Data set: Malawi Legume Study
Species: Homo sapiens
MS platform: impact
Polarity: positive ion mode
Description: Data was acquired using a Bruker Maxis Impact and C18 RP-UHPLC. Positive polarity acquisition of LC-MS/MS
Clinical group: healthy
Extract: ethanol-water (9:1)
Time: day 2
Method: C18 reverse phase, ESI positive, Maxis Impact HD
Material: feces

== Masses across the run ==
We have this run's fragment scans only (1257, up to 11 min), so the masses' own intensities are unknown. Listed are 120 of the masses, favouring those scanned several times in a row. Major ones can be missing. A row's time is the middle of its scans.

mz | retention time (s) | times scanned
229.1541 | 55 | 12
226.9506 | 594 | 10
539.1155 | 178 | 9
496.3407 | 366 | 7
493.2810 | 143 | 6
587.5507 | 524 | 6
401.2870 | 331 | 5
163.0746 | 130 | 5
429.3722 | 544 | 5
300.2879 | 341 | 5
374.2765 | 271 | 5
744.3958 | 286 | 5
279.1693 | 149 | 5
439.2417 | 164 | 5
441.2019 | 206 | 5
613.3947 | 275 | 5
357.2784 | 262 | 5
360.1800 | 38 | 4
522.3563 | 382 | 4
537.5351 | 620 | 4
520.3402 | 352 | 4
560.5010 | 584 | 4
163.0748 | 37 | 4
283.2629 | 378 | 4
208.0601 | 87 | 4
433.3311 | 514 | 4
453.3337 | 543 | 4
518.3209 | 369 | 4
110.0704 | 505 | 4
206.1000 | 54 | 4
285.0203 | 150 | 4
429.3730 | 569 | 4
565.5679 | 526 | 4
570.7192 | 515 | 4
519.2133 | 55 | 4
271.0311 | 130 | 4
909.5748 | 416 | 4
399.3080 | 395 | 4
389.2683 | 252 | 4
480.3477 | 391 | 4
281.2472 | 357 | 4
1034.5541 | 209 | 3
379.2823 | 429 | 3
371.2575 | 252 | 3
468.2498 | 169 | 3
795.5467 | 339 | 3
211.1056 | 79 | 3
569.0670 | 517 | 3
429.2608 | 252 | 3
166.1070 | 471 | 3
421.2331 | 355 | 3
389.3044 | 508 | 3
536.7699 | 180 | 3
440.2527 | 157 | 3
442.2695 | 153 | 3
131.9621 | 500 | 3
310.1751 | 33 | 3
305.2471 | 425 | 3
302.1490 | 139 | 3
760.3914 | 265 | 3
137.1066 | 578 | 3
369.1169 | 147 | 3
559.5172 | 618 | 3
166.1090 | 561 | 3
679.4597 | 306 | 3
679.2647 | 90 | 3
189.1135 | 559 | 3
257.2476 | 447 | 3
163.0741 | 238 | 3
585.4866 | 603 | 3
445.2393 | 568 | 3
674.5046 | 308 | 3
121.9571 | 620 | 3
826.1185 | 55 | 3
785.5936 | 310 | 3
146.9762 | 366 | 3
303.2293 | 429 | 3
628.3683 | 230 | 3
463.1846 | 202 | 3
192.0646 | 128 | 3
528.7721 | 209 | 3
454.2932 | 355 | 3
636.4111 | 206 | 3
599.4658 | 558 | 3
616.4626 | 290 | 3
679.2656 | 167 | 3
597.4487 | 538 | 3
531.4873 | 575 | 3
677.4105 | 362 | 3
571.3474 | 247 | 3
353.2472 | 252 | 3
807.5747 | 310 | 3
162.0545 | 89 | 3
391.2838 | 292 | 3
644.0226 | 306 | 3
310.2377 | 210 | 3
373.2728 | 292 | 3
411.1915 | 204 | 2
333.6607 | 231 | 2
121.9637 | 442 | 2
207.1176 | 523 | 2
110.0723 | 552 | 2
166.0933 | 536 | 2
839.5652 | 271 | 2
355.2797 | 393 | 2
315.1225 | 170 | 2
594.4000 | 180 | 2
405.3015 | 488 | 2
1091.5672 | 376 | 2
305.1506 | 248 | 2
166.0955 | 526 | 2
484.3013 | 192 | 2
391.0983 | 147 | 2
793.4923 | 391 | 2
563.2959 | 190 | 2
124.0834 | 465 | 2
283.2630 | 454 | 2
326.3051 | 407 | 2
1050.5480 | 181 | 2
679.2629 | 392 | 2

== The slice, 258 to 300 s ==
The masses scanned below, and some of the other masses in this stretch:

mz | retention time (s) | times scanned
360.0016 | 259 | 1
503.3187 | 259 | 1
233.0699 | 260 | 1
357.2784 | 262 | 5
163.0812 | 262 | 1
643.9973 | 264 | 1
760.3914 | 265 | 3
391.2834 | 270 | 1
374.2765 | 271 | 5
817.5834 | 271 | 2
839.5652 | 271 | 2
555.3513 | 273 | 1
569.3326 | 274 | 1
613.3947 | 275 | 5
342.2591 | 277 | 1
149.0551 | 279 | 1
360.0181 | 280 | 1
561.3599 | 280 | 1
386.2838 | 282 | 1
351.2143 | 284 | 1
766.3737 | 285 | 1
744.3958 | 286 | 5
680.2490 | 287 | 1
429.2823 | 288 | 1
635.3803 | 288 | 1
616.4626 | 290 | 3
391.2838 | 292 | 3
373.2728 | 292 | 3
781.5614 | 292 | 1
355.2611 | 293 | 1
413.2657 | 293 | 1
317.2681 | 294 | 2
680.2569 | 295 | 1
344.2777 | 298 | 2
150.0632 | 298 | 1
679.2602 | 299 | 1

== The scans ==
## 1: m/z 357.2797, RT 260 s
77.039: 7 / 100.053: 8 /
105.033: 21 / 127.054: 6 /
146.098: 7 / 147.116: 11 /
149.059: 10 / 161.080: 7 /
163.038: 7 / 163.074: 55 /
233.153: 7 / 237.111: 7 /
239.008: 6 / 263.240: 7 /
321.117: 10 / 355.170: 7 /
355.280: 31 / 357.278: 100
Ion formula probably C24H37O2+.

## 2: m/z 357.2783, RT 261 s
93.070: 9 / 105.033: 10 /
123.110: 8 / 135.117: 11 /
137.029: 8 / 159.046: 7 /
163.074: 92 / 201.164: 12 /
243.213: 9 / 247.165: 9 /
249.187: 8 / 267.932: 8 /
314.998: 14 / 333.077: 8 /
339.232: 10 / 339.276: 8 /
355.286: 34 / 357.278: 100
Ion formula probably C24H37O2+.

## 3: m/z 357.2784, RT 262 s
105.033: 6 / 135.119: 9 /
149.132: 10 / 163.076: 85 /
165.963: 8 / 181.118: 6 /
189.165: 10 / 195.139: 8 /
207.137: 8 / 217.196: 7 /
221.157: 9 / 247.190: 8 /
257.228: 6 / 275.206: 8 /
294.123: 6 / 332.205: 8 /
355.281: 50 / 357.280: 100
Ion C24H37O2+, likely [M+H]+ of C24H36O2; structure open. Confidence 0.74.
Peaks: 105.033 = C7H5O+; 149.132 = C11H17+; 163.076 = C10H11O2+; 189.165 = C14H21+; 195.139 = C12H19O2+; 207.137 = C13H19O2+; 217.196 = C16H25+; 257.228 = C19H29+; 357.280 = precursor

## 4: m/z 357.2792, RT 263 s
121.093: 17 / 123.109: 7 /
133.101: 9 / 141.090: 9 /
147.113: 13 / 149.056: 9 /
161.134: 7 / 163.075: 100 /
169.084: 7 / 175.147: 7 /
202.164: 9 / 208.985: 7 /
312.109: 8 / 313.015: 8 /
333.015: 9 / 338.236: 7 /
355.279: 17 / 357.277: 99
Ion formula probably C24H37O2+. Confidence 0.57.
Peaks: 133.101 = C10H13+; 141.090 = C8H13O2+; 163.075 = C10H11O2+; 175.147 = C13H19+; 357.277 = precursor

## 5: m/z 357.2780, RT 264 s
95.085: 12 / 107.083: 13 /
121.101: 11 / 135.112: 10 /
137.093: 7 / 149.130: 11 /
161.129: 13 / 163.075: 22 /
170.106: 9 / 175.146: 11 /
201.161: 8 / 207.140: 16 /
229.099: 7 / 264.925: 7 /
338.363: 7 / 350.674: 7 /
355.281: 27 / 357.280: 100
The ion is C24H37O2+. This scan alone may not settle the call.

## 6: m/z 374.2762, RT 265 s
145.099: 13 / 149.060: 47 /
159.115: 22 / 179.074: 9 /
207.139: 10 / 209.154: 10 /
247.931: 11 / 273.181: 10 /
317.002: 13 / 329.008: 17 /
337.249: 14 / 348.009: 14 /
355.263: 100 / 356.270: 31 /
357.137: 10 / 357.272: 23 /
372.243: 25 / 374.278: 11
No formula scored well. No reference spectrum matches.

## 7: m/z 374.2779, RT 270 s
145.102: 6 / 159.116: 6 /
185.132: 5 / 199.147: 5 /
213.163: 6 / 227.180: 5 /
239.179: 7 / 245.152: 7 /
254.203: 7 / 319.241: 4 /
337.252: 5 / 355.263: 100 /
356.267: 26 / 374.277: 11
Small ions: 145.102 C11H13+. Ranked ion formulas (unconfirmed): C22H36N3O2+ 0.17. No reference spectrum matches.

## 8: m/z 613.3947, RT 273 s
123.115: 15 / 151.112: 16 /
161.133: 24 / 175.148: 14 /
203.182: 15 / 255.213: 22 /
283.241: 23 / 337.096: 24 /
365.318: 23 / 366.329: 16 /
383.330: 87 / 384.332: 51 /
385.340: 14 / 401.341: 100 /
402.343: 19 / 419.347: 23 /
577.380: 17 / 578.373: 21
The ion is C33H57O10+.

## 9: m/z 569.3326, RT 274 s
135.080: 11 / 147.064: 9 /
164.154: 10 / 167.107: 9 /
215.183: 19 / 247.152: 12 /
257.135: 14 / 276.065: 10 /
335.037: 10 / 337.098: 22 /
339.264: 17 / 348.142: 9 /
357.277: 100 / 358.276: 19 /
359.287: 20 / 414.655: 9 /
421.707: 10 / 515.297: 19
[M+H]+ of C30H48O10; a weak lead is CC(CCC(=O)O)C1CCC2C3C(O)CC4CC(OC5OC(C(=O)O)C(O)C(O)C5O)CCC4(C)C3CCC12C or something close to it. Confidence 0.52. Likely class: Steroids and steroid derivatives.
Peaks: 135.080 = C9H11O+; 167.107 = C10H15O2+; 357.277 = C24H37O2+; 515.297 = C30H43O7+ loss of 3 H2O

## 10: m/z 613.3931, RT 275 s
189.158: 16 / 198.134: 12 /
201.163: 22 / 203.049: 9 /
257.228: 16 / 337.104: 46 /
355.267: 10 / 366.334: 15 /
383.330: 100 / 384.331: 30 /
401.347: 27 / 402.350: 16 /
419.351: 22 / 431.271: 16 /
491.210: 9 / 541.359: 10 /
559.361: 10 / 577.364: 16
Ion formula probably C33H57O10+. This scan alone may not settle the call.

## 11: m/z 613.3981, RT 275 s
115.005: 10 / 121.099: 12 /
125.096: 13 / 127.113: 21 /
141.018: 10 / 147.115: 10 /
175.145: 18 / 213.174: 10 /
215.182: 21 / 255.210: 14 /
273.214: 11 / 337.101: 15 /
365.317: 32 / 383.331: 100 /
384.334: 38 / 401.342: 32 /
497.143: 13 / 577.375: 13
Ion formula probably C33H57O10+. This scan alone may not settle the call. Confidence 0.89.
Ranked candidates for C33H56O10 [M+H]+: 0.17 cholestane-3,7,12,25-tetrol-3-glucuronide, CC(CCCC(C)(C)O)C1CCC2C3C(O)CC4CC(OC5OC(C(=O)O)C(O)C(O)C5O)CCC4(C)C3CC(O)C12C; 0.83 other
Peaks: 125.096 = C8H13O+; 127.113 = C8H15O+; 141.018 = C6H5O4+; 255.210 = C19H27+; 383.331 = C27H43O+; 401.342 = C27H45O2+; 577.375 = C33H53O8+ loss of 2 H2O

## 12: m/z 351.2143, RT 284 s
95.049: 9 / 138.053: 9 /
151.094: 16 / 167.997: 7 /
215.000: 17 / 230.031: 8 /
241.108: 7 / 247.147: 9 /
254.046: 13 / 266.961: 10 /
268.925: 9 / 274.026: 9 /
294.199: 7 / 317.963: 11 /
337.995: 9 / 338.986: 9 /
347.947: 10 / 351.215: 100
Ion formula probably C20H31O5+. This scan alone may not settle the call.

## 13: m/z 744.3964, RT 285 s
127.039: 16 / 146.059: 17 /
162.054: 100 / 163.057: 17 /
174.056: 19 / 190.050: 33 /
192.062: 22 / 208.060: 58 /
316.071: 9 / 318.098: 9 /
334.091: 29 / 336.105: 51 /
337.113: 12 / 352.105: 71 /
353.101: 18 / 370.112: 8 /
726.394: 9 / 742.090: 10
Ranked ion formulas (unconfirmed): C40H58NO12+ 0.25; C37H62NO12S+ 0.10. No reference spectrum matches.

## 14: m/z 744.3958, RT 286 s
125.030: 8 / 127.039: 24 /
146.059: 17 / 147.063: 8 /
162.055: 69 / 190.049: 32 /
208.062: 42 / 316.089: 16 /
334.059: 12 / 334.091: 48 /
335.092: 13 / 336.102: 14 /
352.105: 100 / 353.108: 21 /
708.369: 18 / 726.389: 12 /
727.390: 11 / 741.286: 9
Neutral losses: H2O to 726.389. Ranked ion formulas (unconfirmed): C40H58NO12+ 0.72. The first would be C40H57NO12 as [M+H]+. Under C40H58NO12+: assigned ions: 726.389 C40H56NO11+, 708.369 C40H54NO10+, 352.105 C16H18NO8+, 336.102 C23H14NO2+, 334.091 C16H16NO7+, 316.089 C9H18NO11+, 208.062 C10H10NO4+, 190.049 C10H8NO3+, 162.055 C9H8NO2+, 146.059 C9H8NO+, 127.039 C6H7O3+. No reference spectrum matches.

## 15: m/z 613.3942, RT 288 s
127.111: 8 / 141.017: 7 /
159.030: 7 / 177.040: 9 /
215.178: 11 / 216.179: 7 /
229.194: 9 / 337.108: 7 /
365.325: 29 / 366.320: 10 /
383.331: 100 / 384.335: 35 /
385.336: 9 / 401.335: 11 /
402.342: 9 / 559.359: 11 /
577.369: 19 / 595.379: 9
[M+H]+ of C33H56O10; a weak lead is cholestane-3,7,12,25-tetrol-3-glucuronide, CC(CCCC(C)(C)O)C1CCC2C3C(O)CC4CC(OC5OC(C(=O)O)C(O)C(O)C5O)CCC4(C)C3CC(O)C12C or something close to it. Confidence 0.51. Likely class: Steroids and steroid derivatives.
Ranked candidates for C33H56O10 [M+H]+: 0.20 cholestane-3,7,12,25-tetrol-3-glucuronide, CC(CCCC(C)(C)O)C1CCC2C3C(O)CC4CC(OC5OC(C(=O)O)C(O)C(O)C5O)CCC4(C)C3CC(O)C12C; 0.80 other
Peaks: 127.111 = C8H15O+; 141.017 = C6H5O4+; 159.030 = C6H7O5+; 177.040 = C6H9O6+; 215.178 = C16H23+; 229.194 = C17H25+; 383.331 = C27H43O+; 559.359 = C33H51O7+ loss of 3 H2O; 577.369 = C33H53O8+ loss of 2 H2O

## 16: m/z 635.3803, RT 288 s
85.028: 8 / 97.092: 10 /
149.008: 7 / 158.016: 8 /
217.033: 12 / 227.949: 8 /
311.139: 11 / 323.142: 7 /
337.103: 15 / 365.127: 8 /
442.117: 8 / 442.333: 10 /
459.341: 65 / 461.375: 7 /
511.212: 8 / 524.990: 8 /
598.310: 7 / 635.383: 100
Ion formula probably C33H56NaO10+. This scan alone may not settle the call.

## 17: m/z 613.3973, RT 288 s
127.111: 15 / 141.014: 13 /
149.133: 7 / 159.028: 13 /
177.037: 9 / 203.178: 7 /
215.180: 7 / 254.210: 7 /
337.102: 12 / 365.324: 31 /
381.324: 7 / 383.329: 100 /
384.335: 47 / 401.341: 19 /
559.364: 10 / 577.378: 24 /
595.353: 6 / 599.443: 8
[M+H]+ of C33H56O10; a weak lead is cholestane-3,7,12,25-tetrol-3-glucuronide, CC(CCCC(C)(C)O)C1CCC2C3C(O)CC4CC(OC5OC(C(=O)O)C(O)C(O)C5O)CCC4(C)C3CC(O)C12C or something close to it. Confidence 0.51. Likely class: Steroids and steroid derivatives.
Ranked candidates for C33H56O10 [M+H]+: 0.19 cholestane-3,7,12,25-tetrol-3-glucuronide, CC(CCCC(C)(C)O)C1CCC2C3C(O)CC4CC(OC5OC(C(=O)O)C(O)C(O)C5O)CCC4(C)C3CC(O)C12C; 0.81 other
Peaks: 127.111 = C8H15O+; 149.133 = C11H17+; 159.028 = C6H7O5+; 215.180 = C16H23+; 383.329 = C27H43O+; 401.341 = C27H45O2+; 559.364 = C33H51O7+ loss of 3 H2O; 577.378 = C33H53O8+ loss of 2 H2O

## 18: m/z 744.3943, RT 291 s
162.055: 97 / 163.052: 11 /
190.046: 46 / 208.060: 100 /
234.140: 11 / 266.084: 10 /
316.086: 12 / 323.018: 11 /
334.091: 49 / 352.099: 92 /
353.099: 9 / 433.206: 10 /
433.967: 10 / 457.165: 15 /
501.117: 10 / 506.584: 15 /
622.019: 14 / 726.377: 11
Ranked ion formulas (unconfirmed): C33H63NO15P+ 0.13. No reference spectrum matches.

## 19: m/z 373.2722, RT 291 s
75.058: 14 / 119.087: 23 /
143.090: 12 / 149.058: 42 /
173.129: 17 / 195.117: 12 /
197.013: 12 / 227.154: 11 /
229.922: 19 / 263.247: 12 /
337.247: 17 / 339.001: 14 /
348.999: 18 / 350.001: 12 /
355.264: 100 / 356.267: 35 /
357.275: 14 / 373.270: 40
Ion formula probably C24H37O3+. Much of the strong signal is not assigned to this ion.

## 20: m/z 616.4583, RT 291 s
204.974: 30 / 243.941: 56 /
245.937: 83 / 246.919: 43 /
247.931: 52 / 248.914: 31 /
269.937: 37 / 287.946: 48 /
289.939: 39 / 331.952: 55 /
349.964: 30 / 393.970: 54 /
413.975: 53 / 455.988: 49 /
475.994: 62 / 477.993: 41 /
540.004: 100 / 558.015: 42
Ion formula probably C30H66NO11+. This scan alone may not settle the call. Much of the strong signal is not assigned to this ion.

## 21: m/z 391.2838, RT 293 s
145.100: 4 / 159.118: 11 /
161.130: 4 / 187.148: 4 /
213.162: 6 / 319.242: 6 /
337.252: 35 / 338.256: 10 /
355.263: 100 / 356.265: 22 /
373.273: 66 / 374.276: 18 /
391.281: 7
Level 3: C24H38O4 | [M+H]+ | 3a,7k-chenodeoxy-cholic-acid or isomer | C12CCC3(C)C(C(C)CCC(=O)O)CCC3C1C(=O)CC1CC(O)CCC12C.
Peaks: 159.118 = C12H15+; 213.162 = C16H21+; 319.242 = C24H31+; 337.252 = C24H33O+ loss of 3 H2O; 355.263 = C24H35O2+ loss of 2 H2O; 373.273 = C24H37O3+ loss of H2O; 391.281 = precursor

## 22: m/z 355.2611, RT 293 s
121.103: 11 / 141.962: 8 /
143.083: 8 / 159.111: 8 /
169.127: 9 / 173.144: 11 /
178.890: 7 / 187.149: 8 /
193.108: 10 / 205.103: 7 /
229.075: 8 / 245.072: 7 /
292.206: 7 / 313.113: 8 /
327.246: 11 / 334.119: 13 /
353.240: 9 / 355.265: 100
Ion formula probably C24H35O2+. This scan alone may not settle the call.

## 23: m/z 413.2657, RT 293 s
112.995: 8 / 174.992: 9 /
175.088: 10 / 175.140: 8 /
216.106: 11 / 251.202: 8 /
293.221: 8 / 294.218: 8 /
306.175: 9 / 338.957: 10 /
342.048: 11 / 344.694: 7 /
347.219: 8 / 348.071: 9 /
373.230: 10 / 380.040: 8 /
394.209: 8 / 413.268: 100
Appears at about the same time as scan 21, and the two masses fit one molecule, C24H38O4, as [M+H]+ there and [M+Na]+ here. The ion is then C24H38NaO4+.

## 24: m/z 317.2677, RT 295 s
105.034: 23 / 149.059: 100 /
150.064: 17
Ion C18H37O4+, likely [M+H]+ of C18H36O4; structure open.

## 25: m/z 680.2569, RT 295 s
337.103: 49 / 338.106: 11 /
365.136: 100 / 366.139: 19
Ranked ion formulas (unconfirmed): C32H42NO15+ 0.21. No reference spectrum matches.

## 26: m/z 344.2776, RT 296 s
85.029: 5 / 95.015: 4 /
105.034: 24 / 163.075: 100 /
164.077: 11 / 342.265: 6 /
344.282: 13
The ion is C19H38NO4+. Confidence 0.97. Likely class: Fatty Acyls. This scan alone may not settle the call.
Peaks: 85.029 = C4H5O2+; 105.034 = C7H5O+; 163.075 = C10H11O2+; 344.282 = precursor

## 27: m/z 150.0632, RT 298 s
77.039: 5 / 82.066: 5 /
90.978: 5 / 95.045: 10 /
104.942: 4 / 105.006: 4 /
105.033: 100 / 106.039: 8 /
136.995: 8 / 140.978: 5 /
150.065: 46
The ion is C9H9O2+. What was isolated is the M+1 isotope of that ion. Confidence 0.98.

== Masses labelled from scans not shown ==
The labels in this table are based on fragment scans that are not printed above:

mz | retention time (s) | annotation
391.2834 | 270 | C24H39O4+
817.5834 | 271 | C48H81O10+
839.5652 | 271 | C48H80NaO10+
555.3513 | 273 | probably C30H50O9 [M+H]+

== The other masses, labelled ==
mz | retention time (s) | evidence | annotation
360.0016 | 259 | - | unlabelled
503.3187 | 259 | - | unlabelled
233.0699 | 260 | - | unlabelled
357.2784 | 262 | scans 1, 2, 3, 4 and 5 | probably C24H36O2 [M+H]+
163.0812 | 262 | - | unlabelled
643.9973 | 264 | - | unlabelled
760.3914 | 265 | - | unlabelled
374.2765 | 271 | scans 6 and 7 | unlabelled
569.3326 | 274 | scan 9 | tentatively CC(CCC(=O)O)C1CCC2C3C(O)CC4CC(OC5OC(C(=O)O)C(O)C(O)C5O)CCC4(C)C3CCC12C or an isomer, C30H48O10 [M+H]+
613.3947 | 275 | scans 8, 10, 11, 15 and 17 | tentatively cholestane-3,7,12,25-tetrol-3-glucuronide or an isomer, C33H56O10 [M+H]+
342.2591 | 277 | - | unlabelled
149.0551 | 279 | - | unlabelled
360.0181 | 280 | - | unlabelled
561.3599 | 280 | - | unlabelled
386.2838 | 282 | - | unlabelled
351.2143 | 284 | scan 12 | tentatively C20H31O5+
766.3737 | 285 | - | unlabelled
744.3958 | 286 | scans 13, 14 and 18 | unlabelled
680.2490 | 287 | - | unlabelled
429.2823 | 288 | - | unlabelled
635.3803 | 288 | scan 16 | tentatively C33H56NaO10+
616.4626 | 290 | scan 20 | tentatively C30H66NO11+ (the spectrum may be mixed)
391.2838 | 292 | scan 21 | tentatively 3a,7k-chenodeoxy-cholic-acid or an isomer, C24H38O4 [M+H]+
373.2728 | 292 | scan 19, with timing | probably [M+H-H2O]+ of the molecule that gives 391.2838 (tentatively 3a,7k-chenodeoxy-cholic-acid or an isomer)
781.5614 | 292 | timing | probably [2M+H]+ of the molecule that gives 391.2838 (tentatively 3a,7k-chenodeoxy-cholic-acid or an isomer)
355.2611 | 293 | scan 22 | tentatively C24H35O2+
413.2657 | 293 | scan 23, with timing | probably [M+Na]+ of the molecule that gives 391.2838 (tentatively 3a,7k-chenodeoxy-cholic-acid or an isomer)
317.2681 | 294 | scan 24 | probably C18H36O4 [M+H]+
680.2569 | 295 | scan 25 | unlabelled
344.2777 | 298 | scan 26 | probably C19H38NO4+
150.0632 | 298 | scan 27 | perhaps an isotope peak of C9H9O2+
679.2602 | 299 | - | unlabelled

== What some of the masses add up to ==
- At 292 s, 4 masses probably come from one molecule, tentatively 3a,7k-chenodeoxy-cholic-acid or an isomer (C24H38O4): 391.2838 [M+H]+, 413.2657 [M+Na]+, 373.2728 [M+H-H2O]+ and 781.5614 [2M+H]+.